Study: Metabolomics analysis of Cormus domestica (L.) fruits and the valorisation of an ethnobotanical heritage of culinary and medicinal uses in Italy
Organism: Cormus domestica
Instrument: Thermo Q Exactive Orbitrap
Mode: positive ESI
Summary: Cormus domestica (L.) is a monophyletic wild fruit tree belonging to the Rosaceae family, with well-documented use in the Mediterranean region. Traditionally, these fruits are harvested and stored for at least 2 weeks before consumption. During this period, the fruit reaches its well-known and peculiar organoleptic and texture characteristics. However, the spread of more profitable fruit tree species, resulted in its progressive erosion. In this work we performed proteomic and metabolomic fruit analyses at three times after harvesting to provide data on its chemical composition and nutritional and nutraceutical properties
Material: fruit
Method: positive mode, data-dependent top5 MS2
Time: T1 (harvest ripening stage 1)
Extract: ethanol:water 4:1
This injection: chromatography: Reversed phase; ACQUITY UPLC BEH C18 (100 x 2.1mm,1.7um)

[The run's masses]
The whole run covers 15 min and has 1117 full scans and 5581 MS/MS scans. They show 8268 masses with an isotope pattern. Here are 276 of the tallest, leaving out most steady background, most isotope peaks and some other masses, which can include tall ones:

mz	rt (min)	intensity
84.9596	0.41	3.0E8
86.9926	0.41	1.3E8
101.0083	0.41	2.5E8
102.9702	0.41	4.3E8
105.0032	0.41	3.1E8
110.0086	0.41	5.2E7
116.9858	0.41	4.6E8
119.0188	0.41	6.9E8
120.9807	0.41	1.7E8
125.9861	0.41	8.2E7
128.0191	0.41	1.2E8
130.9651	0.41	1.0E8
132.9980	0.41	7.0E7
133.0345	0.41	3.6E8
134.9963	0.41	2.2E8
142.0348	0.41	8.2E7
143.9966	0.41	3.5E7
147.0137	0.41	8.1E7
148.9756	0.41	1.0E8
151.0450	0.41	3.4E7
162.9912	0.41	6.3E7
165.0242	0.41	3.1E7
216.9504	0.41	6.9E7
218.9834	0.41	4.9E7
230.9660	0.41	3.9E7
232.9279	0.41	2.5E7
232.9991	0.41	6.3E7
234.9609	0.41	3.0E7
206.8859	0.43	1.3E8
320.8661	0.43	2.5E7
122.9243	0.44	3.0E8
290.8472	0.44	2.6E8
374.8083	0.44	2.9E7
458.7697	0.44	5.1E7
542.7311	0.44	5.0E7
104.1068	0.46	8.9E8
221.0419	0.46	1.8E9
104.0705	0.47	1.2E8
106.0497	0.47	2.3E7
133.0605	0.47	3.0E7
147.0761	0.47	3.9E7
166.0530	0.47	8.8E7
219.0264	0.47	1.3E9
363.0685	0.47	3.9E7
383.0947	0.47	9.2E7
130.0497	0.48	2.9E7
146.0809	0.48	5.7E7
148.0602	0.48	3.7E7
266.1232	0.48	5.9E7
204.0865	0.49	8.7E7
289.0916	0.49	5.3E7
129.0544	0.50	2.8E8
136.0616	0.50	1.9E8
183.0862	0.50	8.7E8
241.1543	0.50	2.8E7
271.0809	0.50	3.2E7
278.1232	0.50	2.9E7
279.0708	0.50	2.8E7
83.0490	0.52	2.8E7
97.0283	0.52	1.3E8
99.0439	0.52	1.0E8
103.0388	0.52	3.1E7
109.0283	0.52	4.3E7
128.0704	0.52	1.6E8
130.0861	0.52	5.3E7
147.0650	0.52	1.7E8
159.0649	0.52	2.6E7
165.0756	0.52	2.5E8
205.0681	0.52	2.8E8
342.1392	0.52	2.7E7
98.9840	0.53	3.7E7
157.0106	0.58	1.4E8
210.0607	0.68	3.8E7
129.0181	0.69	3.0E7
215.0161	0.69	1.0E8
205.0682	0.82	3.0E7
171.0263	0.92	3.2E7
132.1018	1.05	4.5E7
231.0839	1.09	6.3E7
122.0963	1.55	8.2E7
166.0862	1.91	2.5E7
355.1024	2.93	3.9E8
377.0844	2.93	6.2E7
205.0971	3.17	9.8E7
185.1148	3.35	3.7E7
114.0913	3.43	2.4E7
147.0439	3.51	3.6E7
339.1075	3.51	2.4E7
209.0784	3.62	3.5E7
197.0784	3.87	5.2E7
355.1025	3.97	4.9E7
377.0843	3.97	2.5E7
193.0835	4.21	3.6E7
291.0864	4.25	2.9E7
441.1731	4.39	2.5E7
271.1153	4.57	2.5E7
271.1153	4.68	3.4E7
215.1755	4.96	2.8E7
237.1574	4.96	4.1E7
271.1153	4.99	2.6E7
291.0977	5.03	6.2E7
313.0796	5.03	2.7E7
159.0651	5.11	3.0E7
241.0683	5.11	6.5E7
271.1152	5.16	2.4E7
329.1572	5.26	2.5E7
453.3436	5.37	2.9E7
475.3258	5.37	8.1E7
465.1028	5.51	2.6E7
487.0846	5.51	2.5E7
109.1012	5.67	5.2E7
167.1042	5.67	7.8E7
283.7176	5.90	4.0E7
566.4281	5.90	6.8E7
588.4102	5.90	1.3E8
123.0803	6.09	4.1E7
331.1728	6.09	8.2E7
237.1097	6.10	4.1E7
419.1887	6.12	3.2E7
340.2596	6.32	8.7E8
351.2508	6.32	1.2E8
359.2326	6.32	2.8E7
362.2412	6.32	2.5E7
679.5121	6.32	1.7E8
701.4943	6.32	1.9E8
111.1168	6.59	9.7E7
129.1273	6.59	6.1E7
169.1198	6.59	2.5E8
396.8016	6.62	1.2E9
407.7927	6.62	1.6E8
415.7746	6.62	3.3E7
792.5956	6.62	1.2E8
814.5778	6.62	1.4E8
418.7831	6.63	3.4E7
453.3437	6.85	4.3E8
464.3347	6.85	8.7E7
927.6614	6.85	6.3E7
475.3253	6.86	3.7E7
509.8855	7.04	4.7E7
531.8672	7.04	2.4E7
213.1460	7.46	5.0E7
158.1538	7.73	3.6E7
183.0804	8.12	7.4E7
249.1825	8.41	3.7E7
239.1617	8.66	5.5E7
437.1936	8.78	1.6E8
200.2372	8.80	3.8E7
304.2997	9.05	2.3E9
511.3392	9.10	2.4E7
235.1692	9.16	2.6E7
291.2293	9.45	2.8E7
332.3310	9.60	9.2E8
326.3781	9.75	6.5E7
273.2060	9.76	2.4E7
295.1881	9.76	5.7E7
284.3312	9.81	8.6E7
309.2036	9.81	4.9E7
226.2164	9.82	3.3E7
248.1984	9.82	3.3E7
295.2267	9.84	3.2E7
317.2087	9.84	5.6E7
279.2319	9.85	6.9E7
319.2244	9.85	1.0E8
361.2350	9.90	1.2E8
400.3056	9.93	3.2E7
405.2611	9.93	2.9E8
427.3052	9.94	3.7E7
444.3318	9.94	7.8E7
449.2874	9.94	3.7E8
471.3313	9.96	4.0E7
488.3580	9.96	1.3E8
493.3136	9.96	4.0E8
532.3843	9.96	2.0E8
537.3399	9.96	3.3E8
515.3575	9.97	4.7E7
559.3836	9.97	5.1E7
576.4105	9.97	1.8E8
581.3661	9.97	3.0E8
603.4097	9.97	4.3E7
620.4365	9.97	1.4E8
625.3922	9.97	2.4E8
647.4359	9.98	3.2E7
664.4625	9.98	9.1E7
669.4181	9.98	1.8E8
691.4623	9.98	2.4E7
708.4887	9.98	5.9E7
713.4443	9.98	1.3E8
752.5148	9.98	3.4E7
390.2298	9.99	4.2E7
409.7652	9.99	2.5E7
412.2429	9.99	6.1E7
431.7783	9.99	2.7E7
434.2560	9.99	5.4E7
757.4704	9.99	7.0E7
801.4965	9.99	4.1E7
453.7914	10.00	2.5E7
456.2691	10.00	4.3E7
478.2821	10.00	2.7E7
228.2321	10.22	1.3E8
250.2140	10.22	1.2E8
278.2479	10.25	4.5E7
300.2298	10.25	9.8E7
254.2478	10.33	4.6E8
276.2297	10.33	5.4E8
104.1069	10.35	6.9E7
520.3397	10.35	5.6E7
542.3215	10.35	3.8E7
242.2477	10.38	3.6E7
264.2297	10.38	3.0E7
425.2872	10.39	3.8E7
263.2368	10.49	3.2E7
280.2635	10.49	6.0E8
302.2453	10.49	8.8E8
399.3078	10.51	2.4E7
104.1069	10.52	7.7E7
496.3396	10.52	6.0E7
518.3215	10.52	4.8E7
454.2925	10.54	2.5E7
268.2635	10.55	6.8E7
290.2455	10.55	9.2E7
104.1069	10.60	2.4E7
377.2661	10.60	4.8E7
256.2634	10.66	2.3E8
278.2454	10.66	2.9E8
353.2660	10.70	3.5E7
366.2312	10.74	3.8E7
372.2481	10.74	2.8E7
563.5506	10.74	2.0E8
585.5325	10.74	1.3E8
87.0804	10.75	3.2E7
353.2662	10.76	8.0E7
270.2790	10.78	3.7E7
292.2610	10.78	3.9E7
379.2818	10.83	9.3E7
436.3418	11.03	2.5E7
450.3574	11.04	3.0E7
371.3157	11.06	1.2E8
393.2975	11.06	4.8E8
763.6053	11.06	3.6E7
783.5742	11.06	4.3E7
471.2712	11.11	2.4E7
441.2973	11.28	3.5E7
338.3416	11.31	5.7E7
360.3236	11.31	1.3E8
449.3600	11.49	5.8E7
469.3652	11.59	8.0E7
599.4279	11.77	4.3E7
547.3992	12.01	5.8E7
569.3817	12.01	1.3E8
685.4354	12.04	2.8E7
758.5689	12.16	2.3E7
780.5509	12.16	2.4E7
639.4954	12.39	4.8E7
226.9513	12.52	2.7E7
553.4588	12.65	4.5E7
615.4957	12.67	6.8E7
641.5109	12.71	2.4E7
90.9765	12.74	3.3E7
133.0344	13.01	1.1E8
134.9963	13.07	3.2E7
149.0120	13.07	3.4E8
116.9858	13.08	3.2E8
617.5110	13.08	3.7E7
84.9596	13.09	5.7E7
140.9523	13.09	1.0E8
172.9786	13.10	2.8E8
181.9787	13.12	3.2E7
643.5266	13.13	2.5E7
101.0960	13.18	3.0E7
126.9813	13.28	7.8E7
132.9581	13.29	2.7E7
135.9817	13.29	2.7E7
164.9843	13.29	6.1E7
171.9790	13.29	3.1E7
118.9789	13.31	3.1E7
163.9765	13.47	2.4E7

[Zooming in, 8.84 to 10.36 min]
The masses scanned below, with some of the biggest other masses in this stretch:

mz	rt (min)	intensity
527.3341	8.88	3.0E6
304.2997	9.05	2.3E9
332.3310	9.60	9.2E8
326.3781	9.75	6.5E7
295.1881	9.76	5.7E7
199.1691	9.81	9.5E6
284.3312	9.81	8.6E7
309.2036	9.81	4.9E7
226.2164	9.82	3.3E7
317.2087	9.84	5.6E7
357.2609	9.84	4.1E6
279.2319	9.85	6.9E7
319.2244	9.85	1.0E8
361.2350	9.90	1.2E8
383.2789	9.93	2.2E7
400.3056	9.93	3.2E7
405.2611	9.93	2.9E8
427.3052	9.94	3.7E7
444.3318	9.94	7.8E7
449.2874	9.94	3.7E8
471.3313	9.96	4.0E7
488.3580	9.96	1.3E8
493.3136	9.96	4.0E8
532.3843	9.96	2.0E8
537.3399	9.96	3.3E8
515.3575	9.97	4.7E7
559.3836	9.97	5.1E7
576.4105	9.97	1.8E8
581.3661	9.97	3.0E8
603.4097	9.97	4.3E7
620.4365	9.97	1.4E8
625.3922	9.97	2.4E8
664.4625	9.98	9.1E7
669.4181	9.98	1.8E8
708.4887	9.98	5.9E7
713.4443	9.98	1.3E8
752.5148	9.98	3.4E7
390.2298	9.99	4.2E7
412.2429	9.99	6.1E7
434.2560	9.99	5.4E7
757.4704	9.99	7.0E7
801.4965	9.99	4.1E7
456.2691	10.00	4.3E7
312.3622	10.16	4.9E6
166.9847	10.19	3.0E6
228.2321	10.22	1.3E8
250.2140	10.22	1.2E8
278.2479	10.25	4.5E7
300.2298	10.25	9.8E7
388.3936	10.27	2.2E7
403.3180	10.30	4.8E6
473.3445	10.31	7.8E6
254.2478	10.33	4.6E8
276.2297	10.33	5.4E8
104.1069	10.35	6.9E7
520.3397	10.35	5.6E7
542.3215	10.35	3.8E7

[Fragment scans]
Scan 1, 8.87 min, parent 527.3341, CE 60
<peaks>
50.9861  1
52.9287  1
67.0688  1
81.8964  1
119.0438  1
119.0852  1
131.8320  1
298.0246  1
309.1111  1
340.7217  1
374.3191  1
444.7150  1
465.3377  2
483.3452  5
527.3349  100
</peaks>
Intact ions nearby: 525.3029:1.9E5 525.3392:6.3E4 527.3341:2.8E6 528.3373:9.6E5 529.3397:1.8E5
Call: Ion C30H48NaO6+, likely [M+Na]+ of C30H48O6; structure open.

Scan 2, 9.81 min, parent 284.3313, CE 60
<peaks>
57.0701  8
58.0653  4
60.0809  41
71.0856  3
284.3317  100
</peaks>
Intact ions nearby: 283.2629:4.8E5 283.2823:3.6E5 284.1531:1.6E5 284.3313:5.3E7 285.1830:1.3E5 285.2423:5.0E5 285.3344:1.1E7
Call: Ion C19H42N+, likely [M]+ of C19H42N; structure open. Class: Organonitrogen compounds.
Candidates for C19H42N [M]+, with the chance of each: cetrimonium, CCCCCCCCCCCCCCCC[N+](C)(C)C (0.18); not listed (0.82)
Assigned peaks: 57.0701: C4H9+; 58.0653: C3H8N+; 60.0809: C3H10N+; 71.0856: C5H11+; 284.3317: precursor

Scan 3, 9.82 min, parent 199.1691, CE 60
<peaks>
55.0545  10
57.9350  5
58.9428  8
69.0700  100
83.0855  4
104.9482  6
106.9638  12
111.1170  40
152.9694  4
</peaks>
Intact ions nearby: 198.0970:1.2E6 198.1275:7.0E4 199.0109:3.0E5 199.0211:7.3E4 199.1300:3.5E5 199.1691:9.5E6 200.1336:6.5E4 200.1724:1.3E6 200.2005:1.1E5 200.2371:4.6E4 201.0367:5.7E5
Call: The ion is C12H23O2+.
Assigned peaks: 55.0545: C4H7+ loss of C8H16O2; 69.0700: C5H9+ loss of C7H14O2; 83.0855: C6H11+ loss of C6H12O2; 111.1170: C8H15+ loss of C4H8O2

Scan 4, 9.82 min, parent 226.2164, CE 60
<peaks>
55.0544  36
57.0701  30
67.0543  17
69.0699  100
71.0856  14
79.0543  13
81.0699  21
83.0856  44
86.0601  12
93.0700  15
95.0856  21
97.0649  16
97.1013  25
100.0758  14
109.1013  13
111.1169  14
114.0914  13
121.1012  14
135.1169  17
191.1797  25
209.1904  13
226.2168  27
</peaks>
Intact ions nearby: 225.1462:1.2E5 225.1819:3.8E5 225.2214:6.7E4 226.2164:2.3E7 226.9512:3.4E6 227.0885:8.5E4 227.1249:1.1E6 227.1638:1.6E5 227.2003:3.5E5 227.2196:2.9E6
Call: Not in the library, but it fragments like FA 18:1 amide offset by -56.0626 = -C4H8. So [M+H]+ of C14H27NO. Likely change: C4H8 fewer (shorter chain).
Assigned peaks: 55.0544: C4H7+ loss of C10H21NO; 57.0701: C4H9+ loss of C10H19NO; 67.0543: C5H7+ loss of C9H21NO; 69.0699: C5H9+ loss of C9H19NO; 71.0856: C5H11+ loss of C9H17NO; 79.0543: C6H7+; 81.0699: C6H9+ loss of C8H19NO; 83.0856: C6H11+ loss of C8H17NO; 86.0601: C4H8NO+ loss of C10H20; 93.0700: C7H9+; 95.0856: C7H11+ loss of C7H17NO; 97.0649: C6H9O+ loss of C8H19N; 97.1013: C7H13+ loss of C7H15NO; 100.0758: C5H10NO+ loss of C9H18; 109.1013: C8H13+ loss of C6H15NO; 111.1169: C8H15+ loss of C6H13NO; 114.0914: C6H12NO+ loss of C8H16; 121.1012: C9H13+; 191.1797: C14H23+ loss of H2O + NH3; 209.1904: C14H25O+ loss of NH3; 226.2168: precursor

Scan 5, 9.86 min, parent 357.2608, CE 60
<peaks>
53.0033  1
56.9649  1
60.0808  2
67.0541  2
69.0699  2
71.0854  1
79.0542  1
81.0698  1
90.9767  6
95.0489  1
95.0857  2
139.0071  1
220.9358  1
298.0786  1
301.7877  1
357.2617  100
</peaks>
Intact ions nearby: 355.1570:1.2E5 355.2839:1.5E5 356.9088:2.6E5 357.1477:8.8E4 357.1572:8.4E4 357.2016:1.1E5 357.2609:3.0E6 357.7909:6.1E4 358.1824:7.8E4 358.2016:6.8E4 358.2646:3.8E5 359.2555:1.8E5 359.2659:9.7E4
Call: By mass alone: 95.0857 C7H11+, 95.0489 C6H7O+, 81.0698 C6H9+, 79.0542 C6H7+, 71.0854 C5H11+, 69.0699 C5H9+, 67.0541 C5H7+, 60.0808 C3H10N+. No confident formula. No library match.

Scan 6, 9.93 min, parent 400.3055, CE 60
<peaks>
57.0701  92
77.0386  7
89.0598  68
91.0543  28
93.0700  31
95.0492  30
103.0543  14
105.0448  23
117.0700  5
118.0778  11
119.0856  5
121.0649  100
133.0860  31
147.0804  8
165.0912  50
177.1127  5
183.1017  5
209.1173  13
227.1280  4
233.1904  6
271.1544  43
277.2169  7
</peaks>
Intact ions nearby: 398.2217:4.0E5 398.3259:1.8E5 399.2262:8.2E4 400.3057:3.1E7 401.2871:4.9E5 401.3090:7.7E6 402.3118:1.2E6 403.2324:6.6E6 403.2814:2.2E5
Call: [M+NH4]+ of C22H38O5, probably Triton X-45(n=4), CC(C)(C)CC(C)(C)c1ccc(OCCOCCOCCOCCO)cc1. Class: Benzene and substituted derivatives.
Candidates for C22H38O5 [M+NH4]+, with the chance of each: Triton X-45(n=4), CC(C)(C)CC(C)(C)c1ccc(OCCOCCOCCOCCO)cc1 (0.77); not listed (0.23)
Assigned peaks: 57.0701: C4H9+ (*C(C)(C)C); 77.0386: C6H5+ phenyl; 91.0543: C7H7+; 93.0700: C7H9+; 95.0492: C6H7O+; 103.0543: C8H7+; 117.0700: C9H9+; 118.0778: C9H10+•; 119.0856: C9H11+; 121.0649: C8H9O+; 147.0804: C10H11O+; 165.0912: C10H13O2+; 183.1017: C10H15O3+; 209.1173: C12H17O3+; 227.1280: C12H19O4+ loss of C10H23NO; 271.1544: C14H23O5+ (*c1ccc(OCCOCCOCCOCCO)cc1)

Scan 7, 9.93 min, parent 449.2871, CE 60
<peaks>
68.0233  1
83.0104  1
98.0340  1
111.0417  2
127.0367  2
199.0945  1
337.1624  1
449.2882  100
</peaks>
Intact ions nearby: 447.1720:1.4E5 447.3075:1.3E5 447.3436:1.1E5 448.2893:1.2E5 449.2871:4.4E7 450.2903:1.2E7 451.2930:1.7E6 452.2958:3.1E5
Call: [M+Na]+ of C24H42O6; best candidate, uncertain: CC(C)(C)CC(C)(C)c1ccc(OCCOCCOCCOCCOCCO)cc1.
Candidates for C24H42O6 [M+Na]+, with the chance of each: CC(C)(C)CC(C)(C)c1ccc(OCCOCCOCCOCCOCCO)cc1 (0.68); not listed (0.32)
Assigned peaks: 83.0104: C2H4NaO2+; 111.0417: C4H8NaO2+; 127.0367: C4H8NaO3+; 199.0945: C8H16NaO4+; 337.1624: C16H26NaO6+ loss of C8H16; 449.2882: precursor

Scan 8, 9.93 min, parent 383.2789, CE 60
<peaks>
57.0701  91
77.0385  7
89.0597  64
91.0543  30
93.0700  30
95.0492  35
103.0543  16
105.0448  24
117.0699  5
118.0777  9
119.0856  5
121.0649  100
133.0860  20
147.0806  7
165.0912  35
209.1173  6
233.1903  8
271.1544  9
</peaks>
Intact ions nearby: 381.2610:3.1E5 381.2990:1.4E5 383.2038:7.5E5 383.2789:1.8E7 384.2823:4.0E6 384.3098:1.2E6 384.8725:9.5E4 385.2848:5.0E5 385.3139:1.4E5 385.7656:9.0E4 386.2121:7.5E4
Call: Elutes with scan 6, and the two masses fit one molecule, C22H38O5, as [M+NH4]+ there and [M+H]+ here. [M+H]+ of C22H38O5, probably Triton X-45(n=4), CC(C)(C)CC(C)(C)c1ccc(OCCOCCOCCOCCO)cc1. Class: Benzene and substituted derivatives.
Candidates for C22H38O5 [M+H]+, with the chance of each: Triton X-45(n=4), CC(C)(C)CC(C)(C)c1ccc(OCCOCCOCCOCCO)cc1 (0.75); not listed (0.25)
Assigned peaks: 57.0701: C4H9+ (*C(C)(C)C); 77.0385: C6H5+ phenyl; 91.0543: C7H7+; 93.0700: C7H9+; 95.0492: C6H7O+; 103.0543: C8H7+; 117.0699: C9H9+; 119.0856: C9H11+; 121.0649: C8H9O+; 147.0806: C10H11O+; 165.0912: C10H13O2+; 209.1173: C12H17O3+ loss of C10H22O2; 233.1903: C16H25O+ (*CCOc1ccc(C(C)(C)CC(C)(C)C)cc1); 271.1544: C14H23O5+ (*c1ccc(OCCOCCOCCOCCO)cc1)

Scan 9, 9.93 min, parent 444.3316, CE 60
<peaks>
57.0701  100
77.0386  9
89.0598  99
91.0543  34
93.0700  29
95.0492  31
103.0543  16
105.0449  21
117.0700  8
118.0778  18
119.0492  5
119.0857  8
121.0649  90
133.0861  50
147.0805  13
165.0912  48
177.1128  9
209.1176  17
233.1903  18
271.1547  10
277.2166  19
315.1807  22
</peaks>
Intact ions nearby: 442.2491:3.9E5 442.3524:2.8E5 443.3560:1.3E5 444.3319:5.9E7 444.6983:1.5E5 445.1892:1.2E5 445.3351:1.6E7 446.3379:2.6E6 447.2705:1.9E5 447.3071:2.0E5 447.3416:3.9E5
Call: Elutes with scan 7, and the two masses fit one molecule, C24H42O6, as [M+Na]+ there and [M+NH4]+ here. [M+NH4]+ of C24H42O6, probably CC(C)(C)CC(C)(C)c1ccc(OCCOCCOCCOCCOCCO)cc1. Class: Benzene and substituted derivatives.
Candidates for C24H42O6 [M+NH4]+, with the chance of each: CC(C)(C)CC(C)(C)c1ccc(OCCOCCOCCOCCOCCO)cc1 (0.73); not listed (0.27)
Assigned peaks: 57.0701: C4H9+ (*C(C)(C)C); 77.0386: C6H5+ phenyl; 91.0543: C7H7+; 93.0700: C7H9+; 95.0492: C6H7O+; 103.0543: C8H7+; 117.0700: C9H9+; 118.0778: C9H10+•; 119.0492: C8H7O+; 119.0857: C9H11+; 121.0649: C8H9O+; 147.0805: C10H11O+; 165.0912: C10H13O2+; 209.1176: C12H17O3+; 233.1903: C16H25O+ (*CCOc1ccc(C(C)(C)CC(C)(C)C)cc1); 271.1547: C14H23O5+ loss of C10H23NO; 315.1807: C16H27O6+ (*c1ccc(OCCOCCOCCOCCOCCO)cc1)

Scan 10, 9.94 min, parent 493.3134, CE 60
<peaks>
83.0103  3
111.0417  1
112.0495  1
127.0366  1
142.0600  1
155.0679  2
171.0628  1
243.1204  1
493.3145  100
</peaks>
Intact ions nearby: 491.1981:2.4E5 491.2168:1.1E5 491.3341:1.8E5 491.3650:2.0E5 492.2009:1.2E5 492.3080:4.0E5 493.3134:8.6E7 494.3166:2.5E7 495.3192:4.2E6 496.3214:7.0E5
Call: [M+Na]+ of C26H46O7; best candidate, uncertain: CC(C)(C)CC(C)(C)c1ccc(OCCOCCOCCOCCOCCOCCO)cc1.
Candidates for C26H46O7 [M+Na]+, with the chance of each: CC(C)(C)CC(C)(C)c1ccc(OCCOCCOCCOCCOCCOCCO)cc1 (0.68); not listed (0.32)
Assigned peaks: 83.0103: C2H4NaO2+; 111.0417: C4H8NaO2+; 127.0366: C4H8NaO3+; 155.0679: C6H12NaO3+; 171.0628: C6H12NaO4+; 243.1204: C10H20NaO5+; 493.3145: precursor

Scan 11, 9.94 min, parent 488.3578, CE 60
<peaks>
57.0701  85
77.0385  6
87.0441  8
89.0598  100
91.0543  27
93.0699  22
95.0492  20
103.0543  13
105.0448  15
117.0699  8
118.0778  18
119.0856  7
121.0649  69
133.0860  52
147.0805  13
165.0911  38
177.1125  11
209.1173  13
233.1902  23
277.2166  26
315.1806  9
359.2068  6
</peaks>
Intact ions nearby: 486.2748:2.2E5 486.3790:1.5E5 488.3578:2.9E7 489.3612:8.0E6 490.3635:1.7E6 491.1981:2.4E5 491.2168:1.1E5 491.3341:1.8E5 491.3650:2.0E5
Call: Comes out with scan 10, and together they fit one molecule, C26H46O7, as [M+Na]+ there and [M+NH4]+ here. [M+NH4]+ of C26H46O7, probably CC(C)(C)CC(C)(C)c1ccc(OCCOCCOCCOCCOCCOCCO)cc1. Class: Benzene and substituted derivatives.
Candidates for C26H46O7 [M+NH4]+, with the chance of each: CC(C)(C)CC(C)(C)c1ccc(OCCOCCOCCOCCOCCOCCO)cc1 (0.75); not listed (0.25)
Assigned peaks: 57.0701: C4H9+ (*C(C)(C)C); 77.0385: C6H5+ phenyl; 87.0441: C4H7O2+; 91.0543: C7H7+; 93.0699: C7H9+; 95.0492: C6H7O+; 103.0543: C8H7+; 117.0699: C9H9+; 118.0778: C9H10+•; 119.0856: C9H11+; 121.0649: C8H9O+; 147.0805: C10H11O+; 165.0911: C10H13O2+; 209.1173: C12H17O3+; 233.1902: C16H25O+ (*CCOc1ccc(C(C)(C)CC(C)(C)C)cc1); 315.1806: C16H27O6+ loss of C10H23NO; 359.2068: C18H31O7+ (*c1ccc(OCCOCCOCCOCCOCCOCCO)cc1)

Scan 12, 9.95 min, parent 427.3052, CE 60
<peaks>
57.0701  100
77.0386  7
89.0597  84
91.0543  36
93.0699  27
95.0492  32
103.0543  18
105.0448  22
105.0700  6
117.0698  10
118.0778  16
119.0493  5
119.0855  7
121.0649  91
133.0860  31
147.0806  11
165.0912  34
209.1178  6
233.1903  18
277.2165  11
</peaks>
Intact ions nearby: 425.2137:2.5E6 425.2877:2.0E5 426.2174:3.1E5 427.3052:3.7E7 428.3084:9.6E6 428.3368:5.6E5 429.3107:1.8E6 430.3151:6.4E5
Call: Comes out with scan 9, and the two masses fit one molecule, C24H42O6, as [M+NH4]+ there and [M+H]+ here. [M+H]+ of C24H42O6; best candidate, uncertain: CC(C)(C)CC(C)(C)c1ccc(OCCOCCOCCOCCOCCO)cc1. Class: Benzene and substituted derivatives.
Candidates for C24H42O6 [M+H]+, with the chance of each: CC(C)(C)CC(C)(C)c1ccc(OCCOCCOCCOCCOCCO)cc1 (0.67); not listed (0.33)
Assigned peaks: 57.0701: C4H9+; 77.0386: C6H5+; 91.0543: C7H7+; 93.0699: C7H9+; 95.0492: C6H7O+; 103.0543: C8H7+; 105.0700: C8H9+; 117.0698: C9H9+; 118.0778: C9H10+•; 119.0493: C8H7O+; 119.0855: C9H11+; 121.0649: C8H9O+; 147.0806: C10H11O+; 165.0912: C10H13O2+; 209.1178: C12H17O3+; 233.1903: C16H25O+ loss of C8H18O5; 277.2165: C18H29O2+ loss of C6H14O4

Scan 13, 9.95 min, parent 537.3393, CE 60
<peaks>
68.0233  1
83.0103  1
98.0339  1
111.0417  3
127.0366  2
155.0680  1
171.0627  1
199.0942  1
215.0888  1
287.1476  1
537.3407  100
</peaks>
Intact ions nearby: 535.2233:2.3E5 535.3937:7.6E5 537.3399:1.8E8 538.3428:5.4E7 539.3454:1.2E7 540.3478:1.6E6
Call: Ion C28H50NaO8+, likely [M+Na]+ of C28H50O8; structure open.
Candidates for C28H50O8 [M+Na]+, with the chance of each: CC(C)(C)CC(C)(C)c1ccc(OCCOCCOCCOCCOCCOCCOCCO)cc1 (0.47); CCCCCCCCc1ccc(OCCOCCOCCOCCOCCOCCOCCO)cc1 (0.09); not listed (0.44)
Assigned peaks: 83.0103: C2H4NaO2+; 111.0417: C4H8NaO2+; 127.0366: C4H8NaO3+; 155.0680: C6H12NaO3+; 171.0627: C6H12NaO4+; 199.0942: C8H16NaO4+; 215.0888: C8H16NaO5+; 287.1476: C12H24NaO6+; 537.3407: precursor

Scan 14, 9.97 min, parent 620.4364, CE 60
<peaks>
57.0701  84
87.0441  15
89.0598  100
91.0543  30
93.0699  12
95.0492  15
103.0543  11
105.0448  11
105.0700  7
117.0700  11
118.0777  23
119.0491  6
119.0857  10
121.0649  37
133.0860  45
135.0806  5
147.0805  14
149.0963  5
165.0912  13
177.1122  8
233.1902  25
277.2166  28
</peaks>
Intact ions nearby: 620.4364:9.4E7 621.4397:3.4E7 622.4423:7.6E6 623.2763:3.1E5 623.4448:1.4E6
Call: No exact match. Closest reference: Nonoxynol-9, CCCCCCCCCc1ccc(OCCOCCOCCOCCOCCOCCOCCOCCOCCO)cc1 ([M+NH4]+ 634.4525), shifted by -14.0157 (-CH2). Likely C32H58O10, observed as [M+NH4]+. The link is tentative.
Assigned peaks: 57.0701: C4H9+; 87.0441: C4H7O2+; 89.0598: C4H9O2+; 91.0543: C7H7+; 93.0699: C7H9+; 95.0492: C6H7O+; 105.0700: C8H9+; 119.0491: C8H7O+; 119.0857: C9H11+; 121.0649: C8H9O+; 133.0860: C6H13O3+; 135.0806: C9H11O+; 147.0805: C10H11O+; 149.0963: C10H13O+; 165.0912: C10H13O2+; 177.1122: C8H17O4+; 233.1902: C16H25O+; 277.2166: C18H29O2+

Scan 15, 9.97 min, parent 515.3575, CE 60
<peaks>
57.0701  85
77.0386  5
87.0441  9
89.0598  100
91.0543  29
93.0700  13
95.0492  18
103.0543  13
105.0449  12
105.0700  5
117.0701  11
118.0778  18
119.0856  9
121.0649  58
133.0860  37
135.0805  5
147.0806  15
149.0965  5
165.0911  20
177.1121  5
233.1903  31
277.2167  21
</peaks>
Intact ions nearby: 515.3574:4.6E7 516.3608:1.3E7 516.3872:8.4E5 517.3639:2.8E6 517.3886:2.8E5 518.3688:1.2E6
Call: Elutes with scan 13, and together they fit one molecule, C28H50O8, as [M+Na]+ there and [M+H]+ here. [M+H]+ of C28H50O8, probably CC(C)(C)CC(C)(C)c1ccc(OCCOCCOCCOCCOCCOCCOCCO)cc1. Class: Benzene and substituted derivatives.
Candidates for C28H50O8 [M+H]+, with the chance of each: CC(C)(C)CC(C)(C)c1ccc(OCCOCCOCCOCCOCCOCCOCCO)cc1 (0.71); not listed (0.29)
Assigned peaks: 57.0701: C4H9+ (*C(C)(C)C); 77.0386: C6H5+ phenyl; 87.0441: C4H7O2+; 91.0543: C7H7+; 93.0700: C7H9+; 95.0492: C6H7O+; 103.0543: C8H7+; 105.0700: C8H9+; 117.0701: C9H9+; 118.0778: C9H10+•; 119.0856: C9H11+; 121.0649: C8H9O+; 135.0805: C9H11O+; 147.0806: C10H11O+; 149.0965: C10H13O+; 165.0911: C10H13O2+; 233.1903: C16H25O+ (*CCOc1ccc(C(C)(C)CC(C)(C)C)cc1); 277.2167: C18H29O2+ (*CCOCCOc1ccc(C(C)(C)CC(C)(C)C)cc1)

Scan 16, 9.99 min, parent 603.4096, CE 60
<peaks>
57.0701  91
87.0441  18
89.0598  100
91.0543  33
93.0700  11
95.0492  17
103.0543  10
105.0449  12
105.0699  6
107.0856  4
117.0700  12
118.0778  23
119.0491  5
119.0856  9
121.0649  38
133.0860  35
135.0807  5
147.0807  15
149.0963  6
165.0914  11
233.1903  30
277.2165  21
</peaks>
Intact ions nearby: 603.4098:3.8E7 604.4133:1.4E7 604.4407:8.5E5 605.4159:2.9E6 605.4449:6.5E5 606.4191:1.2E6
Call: Appears at about the same time as scan 14, and together they fit one molecule, C32H58O10, as [M+NH4]+ there and [M+H]+ here. [M+H]+ of C32H58O10; best candidate, uncertain: Igepal CA, CC(C)(C)CC(C)(C)c1ccc(OCCOCCOCCOCCOCCOCCOCCOCCOCCO)cc1. Class: Benzene and substituted derivatives.
Candidates for C32H58O10 [M+H]+, with the chance of each: Igepal CA, CC(C)(C)CC(C)(C)c1ccc(OCCOCCOCCOCCOCCOCCOCCOCCOCCO)cc1 (0.55); not listed (0.45)
Assigned peaks: 57.0701: C4H9+; 87.0441: C4H7O2+; 89.0598: C4H9O2+; 91.0543: C7H7+; 93.0700: C7H9+; 95.0492: C6H7O+; 103.0543: C8H7+; 105.0699: C8H9+; 107.0856: C8H11+; 117.0700: C9H9+; 118.0778: C9H10+•; 119.0491: C8H7O+; 119.0856: C9H11+; 121.0649: C8H9O+; 133.0860: C6H13O3+; 135.0807: C9H11O+; 147.0807: C10H11O+; 149.0963: C10H13O+; 165.0914: C10H13O2+; 233.1903: C16H25O+; 277.2165: C18H29O2+

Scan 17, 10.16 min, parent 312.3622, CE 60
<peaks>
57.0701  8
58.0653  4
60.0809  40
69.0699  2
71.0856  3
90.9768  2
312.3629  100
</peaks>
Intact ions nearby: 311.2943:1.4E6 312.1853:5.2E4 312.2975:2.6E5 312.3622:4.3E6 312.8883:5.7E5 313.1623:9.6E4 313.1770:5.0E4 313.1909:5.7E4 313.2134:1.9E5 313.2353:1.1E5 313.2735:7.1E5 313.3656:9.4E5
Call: The ion is C21H46N+. Class: Organonitrogen compounds.
Assigned peaks: 57.0701: C4H9+; 58.0653: C3H8N+; 60.0809: C3H10N+; 69.0699: C5H9+; 71.0856: C5H11+; 312.3629: precursor

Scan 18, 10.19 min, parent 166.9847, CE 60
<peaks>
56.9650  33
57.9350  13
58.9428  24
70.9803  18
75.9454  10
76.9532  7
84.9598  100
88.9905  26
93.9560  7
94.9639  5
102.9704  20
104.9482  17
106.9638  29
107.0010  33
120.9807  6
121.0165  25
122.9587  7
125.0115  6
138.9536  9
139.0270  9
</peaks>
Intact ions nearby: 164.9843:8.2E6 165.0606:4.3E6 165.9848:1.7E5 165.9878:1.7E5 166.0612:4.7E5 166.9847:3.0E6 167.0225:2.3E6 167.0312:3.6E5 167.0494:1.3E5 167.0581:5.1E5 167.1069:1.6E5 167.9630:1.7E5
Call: Likely inorganic or metal-containing ion. The spectrum may be mixed.

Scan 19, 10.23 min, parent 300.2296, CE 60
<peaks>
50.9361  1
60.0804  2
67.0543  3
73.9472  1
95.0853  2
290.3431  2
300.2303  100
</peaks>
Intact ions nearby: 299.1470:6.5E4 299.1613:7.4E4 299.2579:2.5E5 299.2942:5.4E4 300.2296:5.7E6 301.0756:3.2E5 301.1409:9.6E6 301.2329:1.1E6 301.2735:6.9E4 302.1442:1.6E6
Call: Tentatively the lipid FA 18:3 amide (C18H31NO, [M+Na]+). This ion alone may not settle the call.
Assigned peaks: 60.0804: C3H10N+; 67.0543: C5H7+; 95.0853: C7H11+; 300.2303: precursor

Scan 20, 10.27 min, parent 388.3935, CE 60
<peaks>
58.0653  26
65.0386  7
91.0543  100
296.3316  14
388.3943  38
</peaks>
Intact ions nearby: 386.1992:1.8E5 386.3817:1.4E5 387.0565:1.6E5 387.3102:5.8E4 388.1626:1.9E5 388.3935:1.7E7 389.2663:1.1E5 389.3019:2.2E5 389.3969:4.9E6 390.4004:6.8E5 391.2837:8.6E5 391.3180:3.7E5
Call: Likely N-Benzyldimethylstearyl ammonium, CCCCCCCCCCCCCCCCCC[N+](C)(C)Cc1ccccc1 or a close isomer (C27H50N, [M]+). Class: Benzene and substituted derivatives.
Assigned peaks: 58.0653: C3H8N+; 65.0386: C5H5+; 91.0543: C7H7+; 296.3316: C20H42N+ loss of C7H8; 388.3943: precursor

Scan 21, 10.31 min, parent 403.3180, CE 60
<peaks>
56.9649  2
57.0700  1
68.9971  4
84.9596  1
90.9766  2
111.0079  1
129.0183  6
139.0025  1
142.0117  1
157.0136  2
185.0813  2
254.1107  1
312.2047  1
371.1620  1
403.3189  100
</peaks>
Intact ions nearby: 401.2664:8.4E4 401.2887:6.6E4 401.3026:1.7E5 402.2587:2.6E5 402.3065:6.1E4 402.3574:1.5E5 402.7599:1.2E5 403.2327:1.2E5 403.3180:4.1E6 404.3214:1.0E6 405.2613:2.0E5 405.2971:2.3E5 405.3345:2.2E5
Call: By mass alone: 157.0136 C6H5O5+, 129.0183 C5H5O4+, 111.0079 C5H3O3+, 57.0700 C4H9+. No confident formula. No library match.

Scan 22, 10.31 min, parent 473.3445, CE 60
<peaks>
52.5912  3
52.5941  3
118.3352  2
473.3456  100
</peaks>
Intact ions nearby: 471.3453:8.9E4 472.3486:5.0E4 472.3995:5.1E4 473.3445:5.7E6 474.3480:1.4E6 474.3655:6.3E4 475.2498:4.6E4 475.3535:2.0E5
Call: Tentative composition C24H50NaO7+. This ion alone may not settle the call.

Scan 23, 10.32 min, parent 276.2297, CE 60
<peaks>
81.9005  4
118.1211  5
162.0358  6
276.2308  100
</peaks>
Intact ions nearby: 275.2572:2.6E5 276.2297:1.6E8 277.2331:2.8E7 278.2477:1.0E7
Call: The ion is C16H31NNaO+. This ion alone may not settle the call.

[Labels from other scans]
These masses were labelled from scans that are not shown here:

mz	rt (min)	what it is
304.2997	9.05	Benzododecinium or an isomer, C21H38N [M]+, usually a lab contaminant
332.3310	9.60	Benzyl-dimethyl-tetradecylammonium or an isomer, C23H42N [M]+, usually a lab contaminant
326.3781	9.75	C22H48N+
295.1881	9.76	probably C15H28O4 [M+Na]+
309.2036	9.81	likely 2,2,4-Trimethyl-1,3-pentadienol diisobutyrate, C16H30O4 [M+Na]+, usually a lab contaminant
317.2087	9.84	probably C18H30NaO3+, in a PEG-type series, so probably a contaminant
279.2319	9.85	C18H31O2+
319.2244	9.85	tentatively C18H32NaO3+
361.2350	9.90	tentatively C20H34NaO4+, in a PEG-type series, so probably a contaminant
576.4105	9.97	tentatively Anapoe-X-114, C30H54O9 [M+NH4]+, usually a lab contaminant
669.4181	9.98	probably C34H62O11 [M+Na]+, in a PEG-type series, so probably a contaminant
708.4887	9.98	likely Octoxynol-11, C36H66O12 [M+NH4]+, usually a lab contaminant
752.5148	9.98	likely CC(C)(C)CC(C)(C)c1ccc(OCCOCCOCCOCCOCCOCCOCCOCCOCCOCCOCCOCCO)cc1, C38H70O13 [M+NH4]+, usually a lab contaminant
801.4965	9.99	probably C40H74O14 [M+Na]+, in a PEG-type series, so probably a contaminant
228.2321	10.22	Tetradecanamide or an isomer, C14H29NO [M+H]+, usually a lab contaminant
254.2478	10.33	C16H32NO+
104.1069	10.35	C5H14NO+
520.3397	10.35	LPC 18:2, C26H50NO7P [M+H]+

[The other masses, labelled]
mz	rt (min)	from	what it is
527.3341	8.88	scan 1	probably C30H48O6 [M+Na]+
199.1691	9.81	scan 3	C12H23O2+
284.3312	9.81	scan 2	probably C19H42N [M]+
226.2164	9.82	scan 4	probably C14H27NO [M+H]+
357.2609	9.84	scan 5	unknown
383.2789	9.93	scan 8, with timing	probably [M+H]+ of the molecule that gives 400.3056 (likely Triton X-45(n=4)), usually a lab contaminant
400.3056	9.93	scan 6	likely Triton X-45(n=4), C22H38O5 [M+NH4]+, usually a lab contaminant
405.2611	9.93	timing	probably [M+Na]+ of the molecule that gives 400.3056 (likely Triton X-45(n=4)), usually a lab contaminant
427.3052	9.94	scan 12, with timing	probably [M+H]+ of the molecule that gives 444.3318 (likely CC(C)(C)CC(C)(C)c1ccc(OCCOCCOCCOCCOCCO)cc1), usually a lab contaminant
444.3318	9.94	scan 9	likely CC(C)(C)CC(C)(C)c1ccc(OCCOCCOCCOCCOCCO)cc1, C24H42O6 [M+NH4]+, usually a lab contaminant
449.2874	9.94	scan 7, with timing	probably [M+Na]+ of the molecule that gives 444.3318 (likely CC(C)(C)CC(C)(C)c1ccc(OCCOCCOCCOCCOCCO)cc1), usually a lab contaminant
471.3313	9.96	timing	probably [M+H]+ of the molecule that gives 488.3580 (C26H46O7), usually a lab contaminant
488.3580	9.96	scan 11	likely CC(C)(C)CC(C)(C)c1ccc(OCCOCCOCCOCCOCCOCCO)cc1, C26H46O7 [M+NH4]+, usually a lab contaminant
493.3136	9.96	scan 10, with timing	probably [M+Na]+ of the molecule that gives 488.3580 (C26H46O7), usually a lab contaminant
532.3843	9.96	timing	probably [M+NH4]+ of the molecule that gives 515.3575 (C28H50O8), usually a lab contaminant
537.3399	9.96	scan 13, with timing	probably [M+Na]+ of the molecule that gives 515.3575 (C28H50O8), usually a lab contaminant
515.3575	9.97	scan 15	likely CC(C)(C)CC(C)(C)c1ccc(OCCOCCOCCOCCOCCOCCOCCO)cc1, C28H50O8 [M+H]+, usually a lab contaminant
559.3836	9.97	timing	probably [M+H]+ of the molecule that gives 576.4105 (tentatively Anapoe-X-114), usually a lab contaminant
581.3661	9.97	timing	probably [M+Na]+ of the molecule that gives 576.4105 (tentatively Anapoe-X-114), usually a lab contaminant
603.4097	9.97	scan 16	tentatively Igepal CA, C32H58O10 [M+H]+, usually a lab contaminant
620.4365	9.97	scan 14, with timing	probably [M+NH4]+ of the molecule that gives 603.4097 (tentatively Igepal CA), usually a lab contaminant
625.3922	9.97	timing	probably [M+Na]+ of the molecule that gives 603.4097 (tentatively Igepal CA), usually a lab contaminant
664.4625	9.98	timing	probably [M+NH4]+ of the molecule that gives 669.4181 (C34H62O11), in a PEG-type series, so probably a contaminant
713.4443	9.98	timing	probably [M+Na]+ of the molecule that gives 708.4887 (likely Octoxynol-11), usually a lab contaminant
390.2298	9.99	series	likely a PEG-type polymer or detergent, one of a series 44.026 Da apart in neutral mass
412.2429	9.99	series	likely a PEG-type polymer or detergent, one of a series 44.026 Da apart in neutral mass
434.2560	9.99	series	likely a PEG-type polymer or detergent, one of a series 44.026 Da apart in neutral mass
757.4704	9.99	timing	probably [M+Na]+ of the molecule that gives 752.5148 (C38H70O13), usually a lab contaminant
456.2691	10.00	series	likely a PEG-type polymer or detergent, one of a series 44.026 Da apart in neutral mass
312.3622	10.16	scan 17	C21H46N+
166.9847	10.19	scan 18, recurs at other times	probably an inorganic or metal-containing ion (perhaps background, or a peak's tail)
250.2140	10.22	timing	probably [M+Na]+ of the molecule that gives 228.2321 (Tetradecanamide or an isomer), usually a lab contaminant
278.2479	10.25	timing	probably [M+H]+ of the molecule that gives 300.2298 (tentatively FA 18:3 amide)
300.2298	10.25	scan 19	tentatively FA 18:3 amide, C18H31NO [M+Na]+
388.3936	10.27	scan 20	likely N-Benzyldimethylstearyl ammonium or an isomer, C27H50N [M]+, usually a lab contaminant
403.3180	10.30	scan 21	unknown
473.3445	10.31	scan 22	tentatively C24H50NaO7+, in a PEG-type series, so probably a contaminant
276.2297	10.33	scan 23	probably C16H31NNaO+
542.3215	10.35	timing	probably [M+Na]+ of the molecule that gives 520.3397 (LPC 18:2)

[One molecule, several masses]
- At 9.93 min, 3 masses probably come from one molecule, likely Triton X-45(n=4) (C22H38O5), usually a lab contaminant: 400.3056 [M+NH4]+, 383.2789 [M+H]+ and 405.2611 [M+Na]+.
- At 9.94 min, 3 masses probably come from one molecule, likely CC(C)(C)CC(C)(C)c1ccc(OCCOCCOCCOCCOCCO)cc1 (C24H42O6), usually a lab contaminant: 444.3318 [M+NH4]+, 427.3052 [M+H]+ and 449.2874 [M+Na]+.
- At 9.96 min, 3 masses probably come from one molecule, likely CC(C)(C)CC(C)(C)c1ccc(OCCOCCOCCOCCOCCOCCO)cc1 (C26H46O7), usually a lab contaminant: 488.3580 [M+NH4]+, 471.3313 [M+H]+ and 493.3136 [M+Na]+.
- At 9.97 min, 3 masses probably come from one molecule, likely CC(C)(C)CC(C)(C)c1ccc(OCCOCCOCCOCCOCCOCCOCCO)cc1 (C28H50O8), usually a lab contaminant: 515.3575 [M+H]+, 537.3399 [M+Na]+ and 532.3843 [M+NH4]+.
- At 9.97 min, 3 masses probably come from one molecule, tentatively Igepal CA (C32H58O10), usually a lab contaminant: 603.4097 [M+H]+, 625.3922 [M+Na]+ and 620.4365 [M+NH4]+.
- At 9.97 min, 3 masses probably come from one molecule, tentatively Anapoe-X-114 (C30H54O9), usually a lab contaminant: 576.4105 [M+NH4]+, 559.3836 [M+H]+ and 581.3661 [M+Na]+.
- At 9.98 min, 2 masses probably come from one molecule, likely Octoxynol-11 (C36H66O12), usually a lab contaminant: 708.4887 [M+NH4]+ and 713.4443 [M+Na]+.
- At 9.98 min, 2 masses probably come from one molecule, likely CC(C)(C)CC(C)(C)c1ccc(OCCOCCOCCOCCOCCOCCOCCOCCOCCOCCOCCOCCO)cc1 (C38H70O13), usually a lab contaminant: 752.5148 [M+NH4]+ and 757.4704 [M+Na]+.
- At 9.98 min, 2 masses probably come from one molecule, C34H62O11, in a PEG-type series, so probably a contaminant: 669.4181 [M+Na]+ and 664.4625 [M+NH4]+.
- At 10.22 min, 2 masses probably come from one molecule, Tetradecanamide or an isomer (C14H29NO), usually a lab contaminant: 228.2321 [M+H]+ and 250.2140 [M+Na]+.
- At 10.25 min, 2 masses probably come from one molecule, tentatively FA 18:3 amide (C18H31NO): 300.2298 [M+Na]+ and 278.2479 [M+H]+.
- At 10.35 min, 2 masses probably come from one molecule, LPC 18:2 (C26H50NO7P): 520.3397 [M+H]+ and 542.3215 [M+Na]+.